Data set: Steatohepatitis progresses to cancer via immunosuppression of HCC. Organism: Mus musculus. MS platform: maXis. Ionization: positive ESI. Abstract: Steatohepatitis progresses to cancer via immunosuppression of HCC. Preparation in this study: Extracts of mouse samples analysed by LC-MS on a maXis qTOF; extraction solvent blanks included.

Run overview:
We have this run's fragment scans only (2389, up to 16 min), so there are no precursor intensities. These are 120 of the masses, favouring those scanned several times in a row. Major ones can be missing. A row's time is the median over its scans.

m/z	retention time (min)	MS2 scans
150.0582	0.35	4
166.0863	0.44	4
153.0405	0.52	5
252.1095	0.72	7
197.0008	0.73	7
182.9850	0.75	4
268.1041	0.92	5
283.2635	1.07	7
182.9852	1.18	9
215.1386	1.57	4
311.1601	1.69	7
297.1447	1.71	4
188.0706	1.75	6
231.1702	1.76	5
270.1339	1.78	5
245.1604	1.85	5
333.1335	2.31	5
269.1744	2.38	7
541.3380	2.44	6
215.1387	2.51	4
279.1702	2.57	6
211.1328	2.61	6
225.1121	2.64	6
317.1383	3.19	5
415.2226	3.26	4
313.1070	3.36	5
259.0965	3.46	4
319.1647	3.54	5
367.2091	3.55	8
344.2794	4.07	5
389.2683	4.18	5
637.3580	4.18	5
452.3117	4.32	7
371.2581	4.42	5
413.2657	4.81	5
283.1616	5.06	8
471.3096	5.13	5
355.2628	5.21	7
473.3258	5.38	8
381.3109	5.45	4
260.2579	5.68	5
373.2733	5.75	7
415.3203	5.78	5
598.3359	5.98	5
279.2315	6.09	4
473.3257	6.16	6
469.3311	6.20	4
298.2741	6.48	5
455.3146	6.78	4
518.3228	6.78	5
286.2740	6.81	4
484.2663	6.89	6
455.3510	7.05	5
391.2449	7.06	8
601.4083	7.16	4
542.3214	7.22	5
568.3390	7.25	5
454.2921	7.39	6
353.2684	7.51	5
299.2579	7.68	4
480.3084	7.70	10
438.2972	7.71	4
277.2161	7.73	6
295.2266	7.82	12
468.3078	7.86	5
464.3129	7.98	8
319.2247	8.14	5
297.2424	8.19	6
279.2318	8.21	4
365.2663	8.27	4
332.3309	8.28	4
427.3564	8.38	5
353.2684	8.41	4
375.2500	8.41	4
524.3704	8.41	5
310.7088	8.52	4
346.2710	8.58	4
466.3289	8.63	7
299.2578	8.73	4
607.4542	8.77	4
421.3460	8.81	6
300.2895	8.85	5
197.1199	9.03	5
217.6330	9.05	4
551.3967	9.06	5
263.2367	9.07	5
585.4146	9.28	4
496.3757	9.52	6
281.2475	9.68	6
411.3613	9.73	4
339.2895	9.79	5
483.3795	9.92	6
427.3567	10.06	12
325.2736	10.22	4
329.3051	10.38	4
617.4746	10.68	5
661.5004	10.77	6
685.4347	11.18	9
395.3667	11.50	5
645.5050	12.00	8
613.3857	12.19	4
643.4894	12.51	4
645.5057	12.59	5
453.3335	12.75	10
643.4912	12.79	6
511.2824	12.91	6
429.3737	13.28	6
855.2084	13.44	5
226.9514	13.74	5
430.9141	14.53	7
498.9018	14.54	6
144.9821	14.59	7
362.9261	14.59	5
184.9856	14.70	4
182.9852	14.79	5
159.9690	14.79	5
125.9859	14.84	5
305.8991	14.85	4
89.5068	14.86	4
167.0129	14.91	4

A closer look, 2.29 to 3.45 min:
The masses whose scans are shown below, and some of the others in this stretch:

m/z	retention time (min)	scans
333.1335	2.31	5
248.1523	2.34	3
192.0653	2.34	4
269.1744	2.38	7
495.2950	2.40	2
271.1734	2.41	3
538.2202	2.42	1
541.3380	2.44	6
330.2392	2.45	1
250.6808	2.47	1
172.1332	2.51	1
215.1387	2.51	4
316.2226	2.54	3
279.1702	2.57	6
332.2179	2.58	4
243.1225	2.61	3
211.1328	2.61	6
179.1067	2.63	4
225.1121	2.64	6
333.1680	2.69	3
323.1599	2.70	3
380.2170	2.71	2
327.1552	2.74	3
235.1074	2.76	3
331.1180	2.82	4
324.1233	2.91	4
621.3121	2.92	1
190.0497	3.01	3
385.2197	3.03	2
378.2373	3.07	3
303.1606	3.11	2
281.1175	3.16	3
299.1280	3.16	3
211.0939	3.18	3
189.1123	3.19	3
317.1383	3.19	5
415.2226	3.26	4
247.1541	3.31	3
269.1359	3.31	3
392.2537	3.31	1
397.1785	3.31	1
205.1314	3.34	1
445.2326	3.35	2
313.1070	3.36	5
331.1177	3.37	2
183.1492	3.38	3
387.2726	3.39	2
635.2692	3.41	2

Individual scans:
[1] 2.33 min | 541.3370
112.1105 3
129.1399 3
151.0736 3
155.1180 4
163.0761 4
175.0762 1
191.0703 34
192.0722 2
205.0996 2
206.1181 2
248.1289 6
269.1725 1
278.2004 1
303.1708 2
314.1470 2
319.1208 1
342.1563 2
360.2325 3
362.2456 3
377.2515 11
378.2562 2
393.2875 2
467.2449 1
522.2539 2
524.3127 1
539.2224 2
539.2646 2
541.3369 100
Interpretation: Likely formula C30H44N4O5 ([M+H]+, ion C30H45N4O5+).
Annotated peaks:
- m/z 112.1105 C7H14N+
- m/z 129.1399 C7H17N2+
- m/z 155.1180 C8H15N2O+
- m/z 163.0761 C10H11O2+
- m/z 175.0762 C11H11O2+
- m/z 191.0703 C11H11O3+
- m/z 205.0996 C16H13+
- m/z 206.1181 C12H16NO2+
- m/z 248.1289 C14H18NO3+
- m/z 314.1470 C17H20N3O3+
- m/z 360.2325 C25H30NO+
- m/z 377.2515 C20H33N4O3+
- m/z 524.3127 C30H42N3O5+
- m/z 541.3369 C30H45N4O5+ (precursor)

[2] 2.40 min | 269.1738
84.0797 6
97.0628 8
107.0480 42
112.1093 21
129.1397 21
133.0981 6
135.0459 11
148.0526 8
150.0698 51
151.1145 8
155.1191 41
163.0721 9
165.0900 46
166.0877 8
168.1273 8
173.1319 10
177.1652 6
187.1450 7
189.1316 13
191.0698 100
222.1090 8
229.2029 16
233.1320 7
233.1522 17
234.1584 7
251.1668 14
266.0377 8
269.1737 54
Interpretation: Tentative composition C15H25O4+. This scan alone may not settle the call. Some main peaks are unassigned, so the spectrum may be mixed.

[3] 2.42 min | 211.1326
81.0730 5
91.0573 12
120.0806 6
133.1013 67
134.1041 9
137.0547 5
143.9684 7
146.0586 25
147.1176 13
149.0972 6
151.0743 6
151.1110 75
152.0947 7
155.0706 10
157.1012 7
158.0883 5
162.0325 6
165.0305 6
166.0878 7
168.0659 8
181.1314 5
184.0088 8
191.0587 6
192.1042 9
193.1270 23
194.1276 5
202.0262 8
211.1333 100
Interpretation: Likely formula C12H18O3 ([M+H]+, ion C12H19O3+).
Annotated peaks:
- m/z 133.1013 C10H13+
- m/z 147.1176 C11H15+
- m/z 149.0972 C10H13O+
- m/z 151.0743 C9H11O2+
- m/z 151.1110 C10H15O+
- m/z 155.0706 C8H11O3+
- m/z 157.1012 C12H13+
- m/z 211.1333 C12H19O3+ (precursor)
Structure candidates for C12H18O3 [M+H]+, most likely first:
- Jasmonic acid, CCC=CCC1C(=O)CCC1CC(=O)O, p=34%
- 2-(3-oxo-2-pent-4-enylcyclopentyl)acetic acid, C=CCCCC1C(=O)CCC1CC(=O)O, p=4%
- Botryosphaerinone, CCC=CCC1CC(=O)CC1CC(=O)O, p=3%
- something else, p=59%

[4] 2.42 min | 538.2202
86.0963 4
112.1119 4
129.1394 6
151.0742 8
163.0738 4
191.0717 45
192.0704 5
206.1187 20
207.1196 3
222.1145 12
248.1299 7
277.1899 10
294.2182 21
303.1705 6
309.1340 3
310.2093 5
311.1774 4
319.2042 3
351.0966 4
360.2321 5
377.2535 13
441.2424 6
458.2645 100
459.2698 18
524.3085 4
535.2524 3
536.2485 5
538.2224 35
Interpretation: Tentative composition C25H36N3O8S+. This scan alone may not settle the call.
Annotated peaks:
- m/z 86.0963 C5H12N+
- m/z 112.1119 C7H14N+
- m/z 129.1394 C7H17N2+
- m/z 151.0742 C9H11O2+
- m/z 192.0704 C7H14NO3S+
- m/z 277.1899 C16H25N2O2+
- m/z 441.2424 C25H33N2O5+
- m/z 458.2645 C25H36N3O5+
- m/z 538.2224 C25H36N3O8S+ (precursor)

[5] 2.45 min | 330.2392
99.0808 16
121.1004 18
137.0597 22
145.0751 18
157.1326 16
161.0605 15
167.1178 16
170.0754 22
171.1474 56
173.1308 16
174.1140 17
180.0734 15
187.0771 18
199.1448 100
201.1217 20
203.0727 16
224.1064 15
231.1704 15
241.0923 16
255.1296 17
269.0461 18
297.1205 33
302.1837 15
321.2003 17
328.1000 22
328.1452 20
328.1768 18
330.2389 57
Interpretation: Tentative composition C16H32N3O4+. This scan alone may not settle the call.

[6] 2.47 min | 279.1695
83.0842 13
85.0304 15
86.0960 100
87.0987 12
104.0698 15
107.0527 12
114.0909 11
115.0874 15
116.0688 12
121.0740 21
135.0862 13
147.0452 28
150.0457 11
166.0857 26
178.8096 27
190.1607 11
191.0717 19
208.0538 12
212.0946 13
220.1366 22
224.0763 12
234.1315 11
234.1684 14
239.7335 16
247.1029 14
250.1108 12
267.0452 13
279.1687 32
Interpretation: Likely formula C15H22N2O3 ([M+H]+, ion C15H23N2O3+). This scan alone may not settle the call.
Annotated peaks:
- m/z 83.0842 C6H11+
- m/z 86.0960 C5H12N+
- m/z 104.0698 C4H10NO2+
- m/z 114.0909 C6H12NO+
- m/z 115.0874 C5H11N2O+
- m/z 116.0688 C5H10NO2+
- m/z 147.0452 C9H7O2+
- m/z 166.0857 C9H12NO2+
- m/z 190.1607 C13H20N+
- m/z 191.0717 C11H11O3+
- m/z 279.1687 C15H23N2O3+ (precursor)
Structure candidates for C15H22N2O3 [M+H]+, most likely first:
- H-Ile-Phe, CCC(C)C(N)C(=O)NC(Cc1ccccc1)C(=O)O, p=29%
- H-Leu-Phe-OH, CC(C)CC(N)C(=O)NC(Cc1ccccc1)C(=O)O, p=9%
- something else, p=62%

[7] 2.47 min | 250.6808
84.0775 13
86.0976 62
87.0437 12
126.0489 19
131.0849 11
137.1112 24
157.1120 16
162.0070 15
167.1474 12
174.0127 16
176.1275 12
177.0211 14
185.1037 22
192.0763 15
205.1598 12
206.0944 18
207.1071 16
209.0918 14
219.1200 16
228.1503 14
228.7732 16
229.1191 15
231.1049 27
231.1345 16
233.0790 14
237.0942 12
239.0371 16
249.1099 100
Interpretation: Formula: undetermined. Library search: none.

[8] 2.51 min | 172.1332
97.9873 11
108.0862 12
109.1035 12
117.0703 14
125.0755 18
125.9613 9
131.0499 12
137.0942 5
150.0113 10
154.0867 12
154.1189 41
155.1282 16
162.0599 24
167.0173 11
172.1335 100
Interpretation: Tentative composition C9H18NO2+. May be an in-source fragment.

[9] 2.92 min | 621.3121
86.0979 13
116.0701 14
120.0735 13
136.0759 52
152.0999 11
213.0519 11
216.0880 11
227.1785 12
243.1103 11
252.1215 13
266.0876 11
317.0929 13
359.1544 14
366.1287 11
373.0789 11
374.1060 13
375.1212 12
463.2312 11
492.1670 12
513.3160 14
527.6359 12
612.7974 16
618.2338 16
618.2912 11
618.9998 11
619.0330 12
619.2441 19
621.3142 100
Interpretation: By mass alone: 116.0701 C5H10NO2+, 86.0979 C5H12N+. Commonly read as 86.0979 (leucine or isoleucine immonium), though other structures fit. Formula: undetermined. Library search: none.

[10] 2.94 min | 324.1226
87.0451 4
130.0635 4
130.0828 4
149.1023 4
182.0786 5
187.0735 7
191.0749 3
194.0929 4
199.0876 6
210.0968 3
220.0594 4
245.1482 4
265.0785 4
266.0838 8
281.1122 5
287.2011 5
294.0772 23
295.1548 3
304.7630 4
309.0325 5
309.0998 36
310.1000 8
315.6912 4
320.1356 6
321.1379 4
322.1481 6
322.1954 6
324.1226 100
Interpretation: Tentative composition C19H18NO4+.
Annotated peaks:
- m/z 87.0451 C4H7O2+
- m/z 130.0635 C9H8N+
- m/z 187.0735 C12H11O2+
- m/z 220.0594 C11H10NO4+
- m/z 266.0838 C16H12NO3+
- m/z 294.0772 C17H12NO4+
- m/z 324.1226 C19H18NO4+ (precursor)

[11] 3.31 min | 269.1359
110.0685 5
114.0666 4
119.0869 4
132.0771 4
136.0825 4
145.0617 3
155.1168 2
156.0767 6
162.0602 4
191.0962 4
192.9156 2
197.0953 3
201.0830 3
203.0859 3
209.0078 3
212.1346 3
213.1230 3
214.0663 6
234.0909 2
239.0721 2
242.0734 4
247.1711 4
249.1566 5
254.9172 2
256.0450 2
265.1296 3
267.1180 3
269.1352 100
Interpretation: Ion formula C12H22NaO5+; adduct and structure open. Another ion of the same compound would help confirm this.

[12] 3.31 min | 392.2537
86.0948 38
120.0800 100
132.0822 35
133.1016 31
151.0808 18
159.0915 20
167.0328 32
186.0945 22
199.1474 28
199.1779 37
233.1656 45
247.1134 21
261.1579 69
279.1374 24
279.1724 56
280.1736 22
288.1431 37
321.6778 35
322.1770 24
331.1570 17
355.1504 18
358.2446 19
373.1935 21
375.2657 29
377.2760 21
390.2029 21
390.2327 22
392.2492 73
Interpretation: By mass alone: 133.1016 C10H13+, 86.0948 C5H12N+. Commonly read as 86.0948 (leucine or isoleucine immonium), though other structures fit. Formula: undetermined. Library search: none.

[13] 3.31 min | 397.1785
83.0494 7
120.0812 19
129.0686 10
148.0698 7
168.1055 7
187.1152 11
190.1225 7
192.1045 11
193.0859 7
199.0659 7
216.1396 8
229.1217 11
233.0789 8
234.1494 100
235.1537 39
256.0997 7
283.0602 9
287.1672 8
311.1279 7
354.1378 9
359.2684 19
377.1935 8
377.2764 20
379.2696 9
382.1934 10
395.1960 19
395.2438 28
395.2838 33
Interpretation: Tentative composition C19H29N2O5S+. Likely class: Carboxylic acids and derivatives. This scan alone may not settle the call.
Annotated peaks:
- m/z 83.0494 C5H7O+
- m/z 120.0812 C8H10N+
- m/z 129.0686 C10H9+
- m/z 187.1152 C10H19OS+
- m/z 190.1225 C12H16NO+
- m/z 192.1045 C8H18NO2S+
- m/z 193.0859 C11H13O3+
- m/z 229.1217 C15H17O2+
- m/z 233.0789 C13H13O4+
- m/z 234.1494 C14H20NO2+
- m/z 256.0997 C12H18NO3S+
- m/z 283.0602 C13H15O5S+
- m/z 287.1672 C15H27O3S+
- m/z 311.1279 C16H23O4S+
- m/z 354.1378 C17H24NO5S+

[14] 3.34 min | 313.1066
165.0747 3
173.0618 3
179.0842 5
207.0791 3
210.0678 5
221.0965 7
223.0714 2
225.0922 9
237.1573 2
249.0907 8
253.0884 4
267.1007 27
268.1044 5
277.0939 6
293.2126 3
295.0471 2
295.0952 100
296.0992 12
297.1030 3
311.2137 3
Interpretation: Likely formula C18H16O5 ([M+H]+, ion C18H17O5+).
Annotated peaks:
- m/z 179.0842 C14H11+
- m/z 221.0965 C16H13O+
- m/z 225.0922 C15H13O2+
- m/z 249.0907 C17H13O2+
- m/z 253.0884 C16H13O3+
- m/z 267.1007 C17H15O3+
- m/z 295.0952 C18H15O4+

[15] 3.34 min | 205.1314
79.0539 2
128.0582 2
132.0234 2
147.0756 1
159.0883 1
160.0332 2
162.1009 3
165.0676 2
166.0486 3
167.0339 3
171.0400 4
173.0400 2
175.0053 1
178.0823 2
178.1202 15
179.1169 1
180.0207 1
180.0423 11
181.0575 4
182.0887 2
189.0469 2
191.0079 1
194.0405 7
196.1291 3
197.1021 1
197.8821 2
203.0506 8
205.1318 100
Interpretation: Ion formula C10H18N2NaO+; adduct and structure open. This scan alone may not settle the call.

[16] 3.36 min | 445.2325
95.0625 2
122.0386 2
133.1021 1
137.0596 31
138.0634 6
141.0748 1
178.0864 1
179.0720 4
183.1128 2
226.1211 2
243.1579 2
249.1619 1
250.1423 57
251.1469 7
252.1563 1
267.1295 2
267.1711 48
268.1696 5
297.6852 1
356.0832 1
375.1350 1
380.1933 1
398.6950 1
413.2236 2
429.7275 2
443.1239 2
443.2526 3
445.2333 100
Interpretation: [M+H]+ of C24H32N2O6; best candidate, uncertain: JBIR-94, COc1cc(CCC(=O)NCCCCNC(=O)CCc2ccc(O)c(OC)c2)ccc1O. Likely class: Phenols.
Annotated peaks:
- m/z 137.0596 C8H9O2+
- m/z 250.1423 C14H20NO3+
- m/z 267.1711 C14H23N2O3+
- m/z 268.1696 C18H22NO+
- m/z 445.2333 C24H33N2O6+ (precursor)
Structure candidates for C24H32N2O6 [M+H]+, most likely first:
- JBIR-94, COc1cc(CCC(=O)NCCCCNC(=O)CCc2ccc(O)c(OC)c2)ccc1O, p=65%
- something else, p=35%

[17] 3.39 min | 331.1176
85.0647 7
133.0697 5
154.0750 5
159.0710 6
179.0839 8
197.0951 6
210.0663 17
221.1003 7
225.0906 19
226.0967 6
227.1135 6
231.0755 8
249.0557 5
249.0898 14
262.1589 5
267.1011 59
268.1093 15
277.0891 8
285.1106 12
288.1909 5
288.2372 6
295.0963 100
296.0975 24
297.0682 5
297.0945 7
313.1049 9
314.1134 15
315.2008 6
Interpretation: Tentative composition C18H19O6+. This scan alone may not settle the call.
Annotated peaks:
- m/z 85.0647 C5H9O+
- m/z 179.0839 C14H11+
- m/z 197.0951 C14H13O+
- m/z 225.0906 C15H13O2+
- m/z 249.0557 C16H9O3+
- m/z 249.0898 C17H13O2+
- m/z 267.1011 C17H15O3+
- m/z 285.1106 C17H17O4+
- m/z 295.0963 C18H15O4+
- m/z 313.1049 C18H17O5+

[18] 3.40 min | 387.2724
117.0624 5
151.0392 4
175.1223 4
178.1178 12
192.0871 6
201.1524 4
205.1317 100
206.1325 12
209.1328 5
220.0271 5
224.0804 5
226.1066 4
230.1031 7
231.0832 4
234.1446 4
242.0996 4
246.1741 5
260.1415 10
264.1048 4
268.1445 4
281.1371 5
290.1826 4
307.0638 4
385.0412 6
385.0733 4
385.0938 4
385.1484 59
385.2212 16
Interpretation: Ion formula C20H36N4NaO2+; adduct and structure open. This scan alone may not settle the call.
Annotated peaks:
- m/z 175.1223 C11H15N2+
- m/z 209.1328 C16H17+
- m/z 231.0832 C9H12N4NaO2+

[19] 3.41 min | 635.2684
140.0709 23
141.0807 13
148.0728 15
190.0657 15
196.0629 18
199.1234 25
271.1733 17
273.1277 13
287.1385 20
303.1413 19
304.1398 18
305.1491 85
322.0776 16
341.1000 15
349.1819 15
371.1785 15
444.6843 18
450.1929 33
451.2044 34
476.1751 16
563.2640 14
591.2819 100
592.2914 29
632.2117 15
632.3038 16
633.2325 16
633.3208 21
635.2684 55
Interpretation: Tentative composition C33H39N4O9+. This scan alone may not settle the call.
Annotated peaks:
- m/z 140.0709 C7H10NO2+
- m/z 190.0657 C14H8N+
- m/z 199.1234 C13H15N2+
- m/z 271.1733 C12H23N4O3+
- m/z 287.1385 C16H19N2O3+
- m/z 304.1398 C13H22NO7+
- m/z 305.1491 C16H21N2O4+
- m/z 450.1929 C26H28NO6+
- m/z 591.2819 C32H39N4O7+
- m/z 635.2684 C33H39N4O9+ (precursor)

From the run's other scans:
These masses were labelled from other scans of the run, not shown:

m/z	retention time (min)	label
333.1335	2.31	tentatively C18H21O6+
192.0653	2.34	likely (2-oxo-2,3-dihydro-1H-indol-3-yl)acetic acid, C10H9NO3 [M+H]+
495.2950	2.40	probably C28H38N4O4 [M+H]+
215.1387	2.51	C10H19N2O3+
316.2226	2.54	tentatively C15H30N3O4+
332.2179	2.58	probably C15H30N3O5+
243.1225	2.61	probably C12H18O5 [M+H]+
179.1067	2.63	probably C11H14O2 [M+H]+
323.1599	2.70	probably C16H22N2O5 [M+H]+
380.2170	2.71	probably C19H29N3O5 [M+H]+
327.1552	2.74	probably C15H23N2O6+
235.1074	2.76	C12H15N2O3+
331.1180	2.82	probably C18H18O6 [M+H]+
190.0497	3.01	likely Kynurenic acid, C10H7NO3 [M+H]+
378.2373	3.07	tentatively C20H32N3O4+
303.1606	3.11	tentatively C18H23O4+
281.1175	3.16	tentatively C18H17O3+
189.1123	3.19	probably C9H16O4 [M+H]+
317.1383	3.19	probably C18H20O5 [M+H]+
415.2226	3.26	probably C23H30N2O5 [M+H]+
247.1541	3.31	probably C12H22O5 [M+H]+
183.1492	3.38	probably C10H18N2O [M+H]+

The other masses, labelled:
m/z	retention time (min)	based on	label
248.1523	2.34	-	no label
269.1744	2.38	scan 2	tentatively C15H25O4+ (the spectrum may be mixed)
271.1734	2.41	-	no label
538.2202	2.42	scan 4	tentatively C25H36N3O8S+
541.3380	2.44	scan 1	probably C30H44N4O5 [M+H]+
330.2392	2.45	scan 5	tentatively C16H32N3O4+
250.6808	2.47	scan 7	no label
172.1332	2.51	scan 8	tentatively C9H18NO2+
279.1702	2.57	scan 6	probably C15H22N2O3 [M+H]+
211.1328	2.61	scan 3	probably C12H18O3 [M+H]+
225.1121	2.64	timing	probably [M+H-H2O]+ of the molecule that gives 243.1225 (C12H18O5)
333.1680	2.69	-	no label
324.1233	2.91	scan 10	tentatively C19H18NO4+
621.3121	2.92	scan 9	no label
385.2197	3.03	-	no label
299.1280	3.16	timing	probably [M+H-H2O]+ of the molecule that gives 317.1383 (C18H20O5)
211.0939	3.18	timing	probably [M+Na]+ of the molecule that gives 189.1123 (C9H16O4)
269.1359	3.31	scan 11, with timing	probably [M+Na]+ of the molecule that gives 247.1541 (C12H22O5)
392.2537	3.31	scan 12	no label
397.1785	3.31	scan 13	tentatively C19H29N2O5S+
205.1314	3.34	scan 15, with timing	probably [M+Na]+ of the molecule that gives 183.1492 (C10H18N2O)
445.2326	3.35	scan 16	tentatively JBIR-94, C24H32N2O6 [M+H]+
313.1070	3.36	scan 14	probably C18H16O5 [M+H]+
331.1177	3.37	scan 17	tentatively C18H19O6+
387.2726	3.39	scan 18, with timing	probably [2M+Na]+ of the molecule that gives 183.1492 (C10H18N2O)
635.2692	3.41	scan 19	tentatively C33H39N4O9+

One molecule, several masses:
- At 2.61 min, 2 masses probably come from one molecule, C12H18O5: 243.1225 [M+H]+ and 225.1121 [M+H-H2O]+.
- At 3.19 min, 2 masses probably come from one molecule, C9H16O4: 189.1123 [M+H]+ and 211.0939 [M+Na]+.
- At 3.19 min, 2 masses probably come from one molecule, C18H20O5: 317.1383 [M+H]+ and 299.1280 [M+H-H2O]+.
- At 3.31 min, 2 masses probably come from one molecule, C12H22O5: 247.1541 [M+H]+ and 269.1359 [M+Na]+.
- At 3.38 min, 3 masses probably come from one molecule, C10H18N2O: 183.1492 [M+H]+, 205.1314 [M+Na]+ and 387.2726 [2M+Na]+.